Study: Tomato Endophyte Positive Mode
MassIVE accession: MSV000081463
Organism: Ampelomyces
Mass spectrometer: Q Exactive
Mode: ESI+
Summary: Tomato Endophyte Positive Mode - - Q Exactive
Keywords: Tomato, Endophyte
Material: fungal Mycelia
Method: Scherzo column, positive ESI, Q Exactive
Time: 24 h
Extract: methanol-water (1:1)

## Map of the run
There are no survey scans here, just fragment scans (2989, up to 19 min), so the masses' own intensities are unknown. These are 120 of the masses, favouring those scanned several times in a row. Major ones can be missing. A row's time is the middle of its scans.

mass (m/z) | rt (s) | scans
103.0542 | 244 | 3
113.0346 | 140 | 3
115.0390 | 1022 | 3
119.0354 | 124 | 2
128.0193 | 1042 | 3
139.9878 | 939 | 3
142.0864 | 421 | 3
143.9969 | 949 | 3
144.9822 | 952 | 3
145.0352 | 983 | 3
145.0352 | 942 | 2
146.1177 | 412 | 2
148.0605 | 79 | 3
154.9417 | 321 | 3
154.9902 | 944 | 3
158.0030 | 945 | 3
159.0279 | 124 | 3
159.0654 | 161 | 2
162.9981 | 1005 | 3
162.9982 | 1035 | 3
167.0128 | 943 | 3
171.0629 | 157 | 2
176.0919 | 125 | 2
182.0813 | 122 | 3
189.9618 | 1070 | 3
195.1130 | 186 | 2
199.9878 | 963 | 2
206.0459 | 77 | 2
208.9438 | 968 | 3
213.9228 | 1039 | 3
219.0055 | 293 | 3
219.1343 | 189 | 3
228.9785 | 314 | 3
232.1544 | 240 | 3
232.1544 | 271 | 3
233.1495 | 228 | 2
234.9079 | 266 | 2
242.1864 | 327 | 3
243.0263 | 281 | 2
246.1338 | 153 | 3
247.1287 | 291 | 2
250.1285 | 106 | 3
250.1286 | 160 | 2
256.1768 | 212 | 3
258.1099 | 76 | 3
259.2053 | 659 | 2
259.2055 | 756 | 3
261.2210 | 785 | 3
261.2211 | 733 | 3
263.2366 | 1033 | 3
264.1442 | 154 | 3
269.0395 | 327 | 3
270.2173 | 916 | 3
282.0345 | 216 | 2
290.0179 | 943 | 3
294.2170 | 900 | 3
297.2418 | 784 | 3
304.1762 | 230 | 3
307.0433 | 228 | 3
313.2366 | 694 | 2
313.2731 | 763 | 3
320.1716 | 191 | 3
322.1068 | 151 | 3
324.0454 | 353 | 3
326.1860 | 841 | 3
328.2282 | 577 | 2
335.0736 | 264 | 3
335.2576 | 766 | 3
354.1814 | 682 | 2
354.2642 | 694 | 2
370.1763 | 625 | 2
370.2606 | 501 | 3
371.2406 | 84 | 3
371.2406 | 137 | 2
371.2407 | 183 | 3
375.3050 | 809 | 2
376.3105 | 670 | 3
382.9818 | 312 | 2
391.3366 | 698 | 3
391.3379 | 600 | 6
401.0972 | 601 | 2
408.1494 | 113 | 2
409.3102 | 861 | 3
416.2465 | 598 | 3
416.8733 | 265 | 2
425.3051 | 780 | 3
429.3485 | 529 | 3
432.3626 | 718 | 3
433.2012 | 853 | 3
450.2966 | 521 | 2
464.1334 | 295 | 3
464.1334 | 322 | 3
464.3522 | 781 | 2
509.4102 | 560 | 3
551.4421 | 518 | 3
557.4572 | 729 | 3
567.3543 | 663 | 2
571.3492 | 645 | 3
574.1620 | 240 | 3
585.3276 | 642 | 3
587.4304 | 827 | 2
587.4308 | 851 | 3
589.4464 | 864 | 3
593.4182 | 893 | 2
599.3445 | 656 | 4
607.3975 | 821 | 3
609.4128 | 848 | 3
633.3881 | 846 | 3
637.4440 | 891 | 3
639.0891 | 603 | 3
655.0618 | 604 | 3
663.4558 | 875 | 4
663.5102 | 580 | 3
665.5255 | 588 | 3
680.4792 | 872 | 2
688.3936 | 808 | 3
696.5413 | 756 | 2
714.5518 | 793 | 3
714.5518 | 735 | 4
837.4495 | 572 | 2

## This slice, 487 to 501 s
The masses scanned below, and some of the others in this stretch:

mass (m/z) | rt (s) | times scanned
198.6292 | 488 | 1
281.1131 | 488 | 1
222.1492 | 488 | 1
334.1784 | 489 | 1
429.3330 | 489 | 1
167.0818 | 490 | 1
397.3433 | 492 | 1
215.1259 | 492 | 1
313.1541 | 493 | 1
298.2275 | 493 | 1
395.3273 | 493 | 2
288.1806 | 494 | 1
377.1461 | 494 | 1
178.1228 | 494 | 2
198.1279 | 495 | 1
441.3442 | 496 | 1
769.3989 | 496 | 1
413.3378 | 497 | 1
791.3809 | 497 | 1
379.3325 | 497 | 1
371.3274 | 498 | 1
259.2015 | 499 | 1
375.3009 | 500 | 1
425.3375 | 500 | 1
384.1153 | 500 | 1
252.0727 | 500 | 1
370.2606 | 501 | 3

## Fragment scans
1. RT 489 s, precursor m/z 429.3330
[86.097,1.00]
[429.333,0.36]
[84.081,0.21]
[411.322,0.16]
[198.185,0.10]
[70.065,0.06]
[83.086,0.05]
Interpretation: Tentative composition C23H45N2O5+.
Peak formulas, by exact mass:
70.065 C4H8N+
83.086 C6H11+
84.081 C5H10N+
86.097 C5H12N+
198.185 C12H24NO+
411.322 C23H43N2O4+ loss of H2O
429.333 C23H45N2O5+ (precursor)

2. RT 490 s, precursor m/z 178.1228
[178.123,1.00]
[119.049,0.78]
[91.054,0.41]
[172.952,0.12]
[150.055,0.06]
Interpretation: Composition C11H16NO+; not identified further.
Peak formulas, by exact mass:
91.054 C7H7+ loss of C4H9NO
119.049 C8H7O+ loss of C3H9N
178.123 C11H16NO+ (precursor)
Structure candidates for C11H16NO [M]+, most likely first:
0.12 [(E)-2-(4-hydroxyphenyl)ethenyl]-trimethylazanium, C[N+](C)(C)C=Cc1ccc(O)cc1
0.10 trimethyl(phenacyl)azanium, C[N+](C)(C)CC(=O)c1ccccc1
0.06 trimethyl-(4-methylbenzoyl)azanium, Cc1ccc(C(=O)[N+](C)(C)C)cc1
0.05 (2-formylphenyl)methyl-trimethylazanium, C[N+](C)(C)Cc1ccccc1C=O
0.67 none of these

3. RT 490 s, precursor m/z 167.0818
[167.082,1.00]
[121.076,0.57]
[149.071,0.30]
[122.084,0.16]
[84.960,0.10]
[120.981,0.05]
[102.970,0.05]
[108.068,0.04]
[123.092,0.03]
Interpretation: Ion C8H11N2O2+, likely [M+H]+ of C8H10N2O2; structure open.
Peak formulas, by exact mass:
121.076 C7H9N2+ loss of CH2O2
122.084 C7H10N2+•
123.092 C7H11N2+ loss of CO2
149.071 C8H9N2O+ loss of H2O
167.082 C8H11N2O2+ (precursor)

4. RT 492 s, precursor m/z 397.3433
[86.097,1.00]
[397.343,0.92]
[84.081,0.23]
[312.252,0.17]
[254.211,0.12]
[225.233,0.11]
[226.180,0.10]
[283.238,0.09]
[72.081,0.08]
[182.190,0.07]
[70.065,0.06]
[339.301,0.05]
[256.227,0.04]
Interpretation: Tentative composition C23H45N2O3+.
Peak formulas, by exact mass:
70.065 C4H8N+
72.081 C4H10N+
84.081 C5H10N+
86.097 C5H12N+
182.190 C12H24N+
225.233 C14H29N2+
226.180 C13H24NO2+
254.211 C15H28NO2+
256.227 C15H30NO2+
283.238 C16H31N2O2+
312.252 C18H34NO3+ loss of C5H11N
339.301 C20H39N2O2+ loss of C3H6O
397.343 C23H45N2O3+ (precursor)

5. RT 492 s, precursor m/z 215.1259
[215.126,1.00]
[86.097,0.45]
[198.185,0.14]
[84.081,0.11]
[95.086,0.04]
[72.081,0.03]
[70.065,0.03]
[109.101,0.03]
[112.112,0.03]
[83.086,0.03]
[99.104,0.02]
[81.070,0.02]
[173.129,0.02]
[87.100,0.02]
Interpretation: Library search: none. No formula scored well. Small ions: 112.112 C7H14N+, 109.101 C8H13+, 95.086 C7H11+, 86.097 C5H12N+, 84.081 C5H10N+, 72.081 C4H10N+, 70.065 C4H8N+. Possible markers: 86.097 (leucine or isoleucine immonium), 84.081 (lysine or pipecolate immonium).

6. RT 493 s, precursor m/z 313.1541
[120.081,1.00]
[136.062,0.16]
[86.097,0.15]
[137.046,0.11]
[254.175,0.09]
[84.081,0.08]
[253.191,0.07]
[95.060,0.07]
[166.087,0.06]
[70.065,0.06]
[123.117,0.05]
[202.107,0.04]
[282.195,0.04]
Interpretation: Ion C18H21N2O3+, likely [M+H]+ of C18H20N2O3; structure open. Class: Carboxylic acids and derivatives.
Peak formulas, by exact mass:
70.065 C4H8N+
84.081 C5H10N+
86.097 C5H12N+
95.060 C5H7N2+
120.081 C8H10N+
123.117 C9H15+
166.087 C9H12NO2+
Structure candidates for C18H20N2O3 [M+H]+, most likely first:
0.36 Phe-Phe, NC(Cc1ccccc1)C(=O)NC(Cc1ccccc1)C(=O)O
0.64 none of these

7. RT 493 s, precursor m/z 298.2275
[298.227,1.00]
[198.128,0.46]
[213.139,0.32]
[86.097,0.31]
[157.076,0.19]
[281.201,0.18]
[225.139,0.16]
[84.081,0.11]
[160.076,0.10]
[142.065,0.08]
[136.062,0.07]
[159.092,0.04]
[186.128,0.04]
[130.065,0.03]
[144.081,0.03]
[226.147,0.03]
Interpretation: Ion C19H28N3+, likely [M+H]+ of C19H27N3; structure open.
Peak formulas, by exact mass:
84.081 C5H10N+
86.097 C5H12N+
130.065 C9H8N+
142.065 C10H8N+
144.081 C10H10N+
157.076 C10H9N2+
159.092 C10H11N2+
186.128 C13H16N+
198.128 C14H16N+
213.139 C14H17N2+ loss of C5H11N
225.139 C15H17N2+ loss of C4H11N
281.201 C19H25N2+ loss of NH3
298.227 C19H28N3+ (precursor)
Structure candidates for C19H27N3 [M+H]+, most likely first:
0.14 NCCCCCNc1c2c(nc3ccccc13)CCCCC2 (in silico)
0.86 none of these

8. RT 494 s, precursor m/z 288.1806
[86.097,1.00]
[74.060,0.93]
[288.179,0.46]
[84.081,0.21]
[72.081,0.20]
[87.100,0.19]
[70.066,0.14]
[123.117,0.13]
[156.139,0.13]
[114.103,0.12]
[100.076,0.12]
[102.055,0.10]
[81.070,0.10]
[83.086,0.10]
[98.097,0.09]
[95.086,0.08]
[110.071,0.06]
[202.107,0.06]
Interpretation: Ion C14H26NO5+, likely [M+H]+ of C14H25NO5; structure open. Class: Carboxylic acids and derivatives.
Peak formulas, by exact mass:
70.066 C4H8N+
72.081 C4H10N+
74.060 C3H8NO+
81.070 C6H9+
83.086 C6H11+
84.081 C5H10N+
86.097 C5H12N+
95.086 C7H11+
98.097 C6H12N+
100.076 C5H10NO+
102.055 C4H8NO2+
123.117 C9H15+
156.139 C9H18NO+
202.107 C9H16NO4+ loss of C5H10O
288.179 C14H26NO5+ (precursor)

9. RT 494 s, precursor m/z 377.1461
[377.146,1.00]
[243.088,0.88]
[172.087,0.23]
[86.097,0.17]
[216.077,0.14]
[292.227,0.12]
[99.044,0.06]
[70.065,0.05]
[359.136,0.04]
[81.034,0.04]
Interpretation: C17H20N4O6, [M+H]+: Riboflavin or an isomer (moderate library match). Cc1cc2nc3c(=O)[nH]c(=O)nc-3n(CC(O)C(O)C(O)CO)c2cc1C. Compound class: Organoheterocyclic compounds / Pteridines and derivatives.
Peak formulas, by exact mass:
81.034 C5H5O+
99.044 C5H7O2+
172.087 C10H10N3+
216.077 C11H10N3O2+
243.088 C12H11N4O2+
359.136 C17H19N4O5+ loss of H2O
377.146 C17H21N4O6+ (precursor)

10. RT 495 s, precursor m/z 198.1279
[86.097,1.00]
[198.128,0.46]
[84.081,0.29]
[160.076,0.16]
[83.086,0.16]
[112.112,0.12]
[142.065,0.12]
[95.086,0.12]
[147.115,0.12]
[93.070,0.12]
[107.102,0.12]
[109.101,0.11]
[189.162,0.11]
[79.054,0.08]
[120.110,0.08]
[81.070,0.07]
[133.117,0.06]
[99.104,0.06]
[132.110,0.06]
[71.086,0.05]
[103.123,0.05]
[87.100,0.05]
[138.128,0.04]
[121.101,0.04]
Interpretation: Tentative composition C14H16N+.

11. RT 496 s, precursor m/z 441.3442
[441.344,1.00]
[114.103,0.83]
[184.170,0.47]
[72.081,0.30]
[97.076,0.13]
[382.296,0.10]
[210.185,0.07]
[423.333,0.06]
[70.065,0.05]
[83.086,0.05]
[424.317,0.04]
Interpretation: Ion C23H45N4O4+, likely [M+H]+ of C23H44N4O4; structure open.
Peak formulas, by exact mass:
70.065 C4H8N+
72.081 C4H10N+
83.086 C6H11+
97.076 C5H9N2+
114.103 C5H12N3+
184.170 C11H22NO+
210.185 C13H24NO+
382.296 C22H40NO4+ loss of CH5N3
423.333 C23H43N4O3+ loss of H2O
424.317 C23H42N3O4+ loss of NH3
441.344 C23H45N4O4+ (precursor)

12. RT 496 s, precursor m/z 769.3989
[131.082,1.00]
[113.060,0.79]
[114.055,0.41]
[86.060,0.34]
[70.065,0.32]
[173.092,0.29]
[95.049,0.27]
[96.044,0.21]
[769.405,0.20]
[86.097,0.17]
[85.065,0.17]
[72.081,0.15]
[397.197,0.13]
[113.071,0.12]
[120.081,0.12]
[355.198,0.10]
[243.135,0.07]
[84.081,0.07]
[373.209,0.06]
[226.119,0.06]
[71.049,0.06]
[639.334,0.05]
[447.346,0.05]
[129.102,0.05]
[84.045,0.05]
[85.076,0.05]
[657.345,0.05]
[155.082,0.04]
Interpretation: [M+H]+ of C35H56N6O13; a weak lead is desferricoprogen, CC(=O)NC(CCCN(O)C(=O)C=C(C)CCO)C(=O)OCCC(C)=CC(=O)N(O)CCCC1NC(=O)C(CCCN(O)C(=O)C=C(C)CCO)NC1=O or something close to it. Class: Carboxylic acids and derivatives.
Peak formulas, by exact mass:
70.065 C4H8N+
71.049 C4H7O+
72.081 C4H10N+
84.045 C4H6NO+
84.081 C5H10N+
85.065 C5H9O+
85.076 C4H9N2+
86.060 C4H8NO+
86.097 C5H12N+
95.049 C6H7O+
96.044 C5H6NO+
113.060 C6H9O2+
113.071 C5H9N2O+
114.055 C5H8NO2+
120.081 C8H10N+
129.102 C6H13N2O+
131.082 C5H11N2O2+
155.082 C7H11N2O2+
173.092 C7H13N2O3+
226.119 C10H16N3O3+
243.135 C12H15N6+
373.209 C16H29N4O6+
639.334 C29H47N6O10+
657.345 C29H49N6O11+
769.405 C35H57N6O13+ (precursor)

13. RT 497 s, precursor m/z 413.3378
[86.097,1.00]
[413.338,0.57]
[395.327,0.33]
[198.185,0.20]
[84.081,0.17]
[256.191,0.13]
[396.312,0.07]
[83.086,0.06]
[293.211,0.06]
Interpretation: Ion C23H45N2O4+, likely [M+H]+ of C23H44N2O4; structure open.
Peak formulas, by exact mass:
83.086 C6H11+
84.081 C5H10N+
86.097 C5H12N+
198.185 C12H24NO+
256.191 C14H26NO3+
395.327 C23H43N2O3+ loss of H2O
396.312 C23H42NO4+ loss of NH3
413.338 C23H45N2O4+ (precursor)

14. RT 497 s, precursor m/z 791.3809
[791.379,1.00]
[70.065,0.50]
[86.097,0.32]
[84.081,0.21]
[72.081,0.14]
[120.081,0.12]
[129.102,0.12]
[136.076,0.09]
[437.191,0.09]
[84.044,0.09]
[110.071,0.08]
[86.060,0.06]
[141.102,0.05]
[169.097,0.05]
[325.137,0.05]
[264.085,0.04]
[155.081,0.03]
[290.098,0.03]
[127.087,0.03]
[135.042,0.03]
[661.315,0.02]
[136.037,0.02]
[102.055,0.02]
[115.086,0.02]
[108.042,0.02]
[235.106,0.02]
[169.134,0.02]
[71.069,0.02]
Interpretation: Elutes with scan 12, and the two masses fit one molecule, C35H56N6O13, as [M+H]+ there and [M+Na]+ here. That would make the ion C35H56N6NaO13+.
Peak formulas, by exact mass:
70.065 C4H8N+
72.081 C4H10N+
84.044 C4H6NO+
84.081 C5H10N+
86.060 C4H8NO+
86.097 C5H12N+
102.055 C4H8NO2+
108.042 C4H7NNaO+
110.071 C5H8N3+
115.086 C5H11N2O+
120.081 C8H10N+
127.087 C6H11N2O+
129.102 C6H13N2O+
136.037 C5H7NNaO2+
136.076 C8H10NO+
141.102 C7H13N2O+
155.081 C7H11N2O2+
169.097 C8H13N2O2+
169.134 C9H17N2O+
235.106 C10H16N2NaO3+
290.098 C10H16N3O7+
791.379 C35H56N6NaO13+ (precursor)

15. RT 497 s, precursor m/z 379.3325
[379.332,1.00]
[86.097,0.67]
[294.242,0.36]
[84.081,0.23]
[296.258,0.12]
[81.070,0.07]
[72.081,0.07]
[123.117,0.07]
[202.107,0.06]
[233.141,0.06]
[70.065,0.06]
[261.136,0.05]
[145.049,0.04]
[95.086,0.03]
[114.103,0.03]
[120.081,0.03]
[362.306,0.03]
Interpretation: Composition C23H43N2O2+; not identified further.
Peak formulas, by exact mass:
70.065 C4H8N+
72.081 C4H10N+
81.070 C6H9+
84.081 C5H10N+
86.097 C5H12N+
95.086 C7H11+
120.081 C8H10N+
123.117 C9H15+
294.242 C18H32NO2+ loss of C5H11N
296.258 C18H34NO2+ loss of C5H9N
362.306 C23H40NO2+ loss of NH3
379.332 C23H43N2O2+ (precursor)

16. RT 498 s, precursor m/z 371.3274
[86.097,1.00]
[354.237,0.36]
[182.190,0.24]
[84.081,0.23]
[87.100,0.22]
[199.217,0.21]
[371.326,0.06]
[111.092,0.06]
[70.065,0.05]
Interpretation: Tentative composition C21H43N2O3+.
Peak formulas, by exact mass:
70.065 C4H8N+
84.081 C5H10N+
86.097 C5H12N+
111.092 C6H11N2+
182.190 C12H24N+
199.217 C12H27N2+
371.326 C21H43N2O3+ (precursor)

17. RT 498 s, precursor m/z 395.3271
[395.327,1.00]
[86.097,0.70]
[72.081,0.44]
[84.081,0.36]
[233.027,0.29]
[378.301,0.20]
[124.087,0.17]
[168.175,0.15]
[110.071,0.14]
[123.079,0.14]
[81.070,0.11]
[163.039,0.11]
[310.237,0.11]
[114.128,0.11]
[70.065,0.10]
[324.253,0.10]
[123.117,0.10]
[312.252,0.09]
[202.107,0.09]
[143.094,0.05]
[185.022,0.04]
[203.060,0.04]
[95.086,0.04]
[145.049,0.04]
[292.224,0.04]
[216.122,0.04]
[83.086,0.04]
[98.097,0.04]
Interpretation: Comes out with scan 13, and the two masses fit one molecule, C23H44N2O4, as [M+H]+ there and [M+H-H2O]+ here. So this ion is probably C23H43N2O3+.
Peak formulas, by exact mass:
70.065 C4H8N+
72.081 C4H10N+
81.070 C6H9+
83.086 C6H11+
84.081 C5H10N+
86.097 C5H12N+
95.086 C7H11+
98.097 C6H12N+
114.128 C7H16N+
123.117 C9H15+
163.039 C9H7O3+
168.175 C11H22N+
310.237 C18H32NO3+ loss of C5H11N
324.253 C19H34NO3+ loss of C4H9N
378.301 C23H40NO3+ loss of NH3
395.327 C23H43N2O3+ (precursor)

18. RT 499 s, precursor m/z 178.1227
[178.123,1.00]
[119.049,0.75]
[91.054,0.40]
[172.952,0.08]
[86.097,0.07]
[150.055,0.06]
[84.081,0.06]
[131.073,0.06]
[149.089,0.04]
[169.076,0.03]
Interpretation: Composition C11H16NO+; not identified further.
Peak formulas, by exact mass:
84.081 C5H10N+ loss of C6H6O
86.097 C5H12N+ loss of C6H4O
91.054 C7H7+ loss of C4H9NO
119.049 C8H7O+ loss of C3H9N
178.123 C11H16NO+ (precursor)
Structure candidates for C11H16NO [M]+, most likely first:
0.25 (2-formylphenyl)methyl-trimethylazanium, C[N+](C)(C)Cc1ccccc1C=O
0.06 [(E)-2-(4-hydroxyphenyl)ethenyl]-trimethylazanium, C[N+](C)(C)C=Cc1ccc(O)cc1
0.05 trimethyl(phenacyl)azanium, C[N+](C)(C)CC(=O)c1ccccc1
0.04 trimethyl-(4-methylbenzoyl)azanium, Cc1ccc(C(=O)[N+](C)(C)C)cc1
0.60 none of these

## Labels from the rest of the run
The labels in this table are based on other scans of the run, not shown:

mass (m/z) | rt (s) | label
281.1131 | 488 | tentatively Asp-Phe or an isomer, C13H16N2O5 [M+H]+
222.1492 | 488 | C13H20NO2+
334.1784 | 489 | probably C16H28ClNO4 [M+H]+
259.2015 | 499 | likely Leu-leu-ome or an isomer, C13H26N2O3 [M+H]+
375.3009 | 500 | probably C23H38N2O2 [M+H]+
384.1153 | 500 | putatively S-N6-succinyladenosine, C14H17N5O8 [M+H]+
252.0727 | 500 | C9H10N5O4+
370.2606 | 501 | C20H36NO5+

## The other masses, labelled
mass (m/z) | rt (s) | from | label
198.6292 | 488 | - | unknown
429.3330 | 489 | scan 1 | tentatively C23H45N2O5+
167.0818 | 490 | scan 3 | probably C8H10N2O2 [M+H]+
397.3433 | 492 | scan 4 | tentatively C23H45N2O3+
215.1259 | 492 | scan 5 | unknown
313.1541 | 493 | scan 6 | probably C18H20N2O3 [M+H]+
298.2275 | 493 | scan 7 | probably C19H27N3 [M+H]+
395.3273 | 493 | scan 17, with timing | probably [M+H-H2O]+ of the molecule that gives 413.3378 (C23H44N2O4)
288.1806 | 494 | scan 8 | probably C14H25NO5 [M+H]+
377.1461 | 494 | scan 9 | tentatively Riboflavin or an isomer, C17H20N4O6 [M+H]+
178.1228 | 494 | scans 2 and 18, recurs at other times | C11H16NO+ (perhaps background, or a peak's tail)
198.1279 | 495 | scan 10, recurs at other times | tentatively C14H16N+ (perhaps background, or a peak's tail)
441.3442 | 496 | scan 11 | probably C23H44N4O4 [M+H]+
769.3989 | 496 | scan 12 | tentatively desferricoprogen or an isomer, C35H56N6O13 [M+H]+
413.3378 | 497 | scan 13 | probably C23H44N2O4 [M+H]+
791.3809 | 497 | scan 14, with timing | probably [M+Na]+ of the molecule that gives 769.3989 (tentatively desferricoprogen or an isomer)
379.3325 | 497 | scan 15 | C23H43N2O2+
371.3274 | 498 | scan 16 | tentatively C21H43N2O3+
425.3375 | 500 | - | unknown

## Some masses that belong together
- At 496 s, 2 masses probably come from one molecule, tentatively desferricoprogen or an isomer (C35H56N6O13): 769.3989 [M+H]+ and 791.3809 [M+Na]+.
- At 497 s, 2 masses probably come from one molecule, C23H44N2O4: 413.3378 [M+H]+ and 395.3273 [M+H-H2O]+.